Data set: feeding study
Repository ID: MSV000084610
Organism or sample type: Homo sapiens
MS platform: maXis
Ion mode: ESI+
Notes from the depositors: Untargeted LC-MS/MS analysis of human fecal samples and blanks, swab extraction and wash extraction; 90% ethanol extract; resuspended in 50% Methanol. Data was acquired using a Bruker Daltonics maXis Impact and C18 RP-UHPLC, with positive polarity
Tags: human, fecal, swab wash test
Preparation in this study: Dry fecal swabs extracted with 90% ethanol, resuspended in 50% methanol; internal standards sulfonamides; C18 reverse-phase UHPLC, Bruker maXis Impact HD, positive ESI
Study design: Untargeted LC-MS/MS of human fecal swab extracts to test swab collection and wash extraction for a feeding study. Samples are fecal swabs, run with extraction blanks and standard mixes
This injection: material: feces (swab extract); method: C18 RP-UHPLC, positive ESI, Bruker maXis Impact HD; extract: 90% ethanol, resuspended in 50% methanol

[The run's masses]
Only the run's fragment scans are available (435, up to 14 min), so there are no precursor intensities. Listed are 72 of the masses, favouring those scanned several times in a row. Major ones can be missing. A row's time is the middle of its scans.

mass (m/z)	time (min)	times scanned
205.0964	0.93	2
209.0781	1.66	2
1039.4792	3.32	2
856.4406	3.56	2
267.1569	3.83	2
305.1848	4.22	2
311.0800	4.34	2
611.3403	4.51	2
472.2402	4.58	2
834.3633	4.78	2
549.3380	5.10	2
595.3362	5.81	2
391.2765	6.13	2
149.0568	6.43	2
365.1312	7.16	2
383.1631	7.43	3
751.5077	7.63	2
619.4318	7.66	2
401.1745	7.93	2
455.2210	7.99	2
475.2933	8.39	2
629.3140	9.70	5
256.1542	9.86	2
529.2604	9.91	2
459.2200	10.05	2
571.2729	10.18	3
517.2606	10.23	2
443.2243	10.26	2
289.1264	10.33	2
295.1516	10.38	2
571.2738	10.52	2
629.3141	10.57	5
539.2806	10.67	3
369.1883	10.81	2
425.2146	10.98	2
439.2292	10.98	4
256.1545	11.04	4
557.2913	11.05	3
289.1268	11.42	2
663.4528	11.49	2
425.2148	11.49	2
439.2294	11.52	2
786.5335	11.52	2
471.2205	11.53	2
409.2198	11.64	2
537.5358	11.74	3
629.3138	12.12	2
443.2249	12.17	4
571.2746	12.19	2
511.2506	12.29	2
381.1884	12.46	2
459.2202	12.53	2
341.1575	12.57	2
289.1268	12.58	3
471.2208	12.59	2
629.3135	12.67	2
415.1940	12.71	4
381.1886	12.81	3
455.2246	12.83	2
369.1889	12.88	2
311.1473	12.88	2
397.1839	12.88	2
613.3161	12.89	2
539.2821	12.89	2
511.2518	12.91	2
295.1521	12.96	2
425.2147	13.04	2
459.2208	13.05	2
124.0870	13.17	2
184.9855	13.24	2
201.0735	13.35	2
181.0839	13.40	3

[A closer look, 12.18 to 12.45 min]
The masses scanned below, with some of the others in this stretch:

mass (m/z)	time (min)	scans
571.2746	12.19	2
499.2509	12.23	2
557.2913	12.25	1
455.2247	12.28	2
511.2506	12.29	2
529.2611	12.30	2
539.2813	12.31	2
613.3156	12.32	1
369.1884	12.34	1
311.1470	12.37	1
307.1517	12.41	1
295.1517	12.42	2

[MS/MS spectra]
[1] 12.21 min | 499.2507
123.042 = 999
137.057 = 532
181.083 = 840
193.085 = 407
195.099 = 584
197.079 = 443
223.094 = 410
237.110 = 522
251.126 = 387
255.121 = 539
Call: Candidate ion formulas, none certain: C23H40NaO10+ 0.09. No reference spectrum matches.

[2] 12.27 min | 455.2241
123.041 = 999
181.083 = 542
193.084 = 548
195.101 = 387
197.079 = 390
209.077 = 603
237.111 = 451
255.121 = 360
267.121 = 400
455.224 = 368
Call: C21H36NaO9+; most likely C21H36O9 as [M+Na]+. No structure assigned. This scan alone may not settle the call. (p = 0.79)

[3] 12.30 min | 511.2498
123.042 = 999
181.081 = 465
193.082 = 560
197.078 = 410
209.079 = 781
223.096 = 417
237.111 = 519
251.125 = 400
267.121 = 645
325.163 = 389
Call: Best ion formula, uncertain: C22H35N6O8+. This spectrum alone may not be enough to confirm it. (p = 0.54)

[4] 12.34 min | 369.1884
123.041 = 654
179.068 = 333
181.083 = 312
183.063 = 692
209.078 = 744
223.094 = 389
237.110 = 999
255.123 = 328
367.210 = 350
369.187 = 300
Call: Best ion formula, uncertain: C17H30NaO7+. Another ion of the same compound would help confirm this. (p = 0.80).
Peaks: m/z 369.187 C17H30NaO7+ precursor; m/z 223.094 C10H16NaO4+ (C7H14O3 lost)

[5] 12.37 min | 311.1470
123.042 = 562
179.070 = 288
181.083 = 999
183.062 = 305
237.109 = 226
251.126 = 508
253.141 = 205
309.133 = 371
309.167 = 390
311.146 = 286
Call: Best ion formula, uncertain: C14H24NaO6+. This spectrum alone may not be enough to confirm it. (p = 0.66).
Peaks: m/z 311.146 C14H24NaO6+ precursor; m/z 251.126 C12H20NaO4+ (C2H4O2 lost)

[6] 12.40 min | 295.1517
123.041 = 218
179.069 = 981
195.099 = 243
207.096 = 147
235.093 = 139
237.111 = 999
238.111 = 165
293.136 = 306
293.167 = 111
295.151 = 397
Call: Best ion formula, uncertain: C14H24NaO5+. (p = 0.80).
Candidates for C14H24O5 [M+Na]+, with the chance of each: 1,2-bis[(4S)-2,2-dimethyl-1,3-dioxolan-4-yl]but-3-en-2-ol, C=CC(O)(CC1COC(C)(C)O1)C1COC(C)(C)O1 (0.16); none of these (0.84)
Peaks: m/z 235.093 C11H16NaO4+ (C3H8O lost)

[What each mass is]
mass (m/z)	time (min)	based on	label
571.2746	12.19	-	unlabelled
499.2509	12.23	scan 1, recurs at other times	unlabelled (perhaps background, or a peak's tail)
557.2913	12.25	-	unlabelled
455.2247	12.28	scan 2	probably C21H36O9 [M+Na]+
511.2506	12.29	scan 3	tentatively C22H35N6O8+
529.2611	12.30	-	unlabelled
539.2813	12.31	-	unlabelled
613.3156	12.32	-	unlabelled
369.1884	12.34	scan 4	tentatively C17H30NaO7+
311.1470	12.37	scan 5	tentatively C14H24NaO6+
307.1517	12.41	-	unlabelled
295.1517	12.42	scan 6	tentatively C14H24NaO5+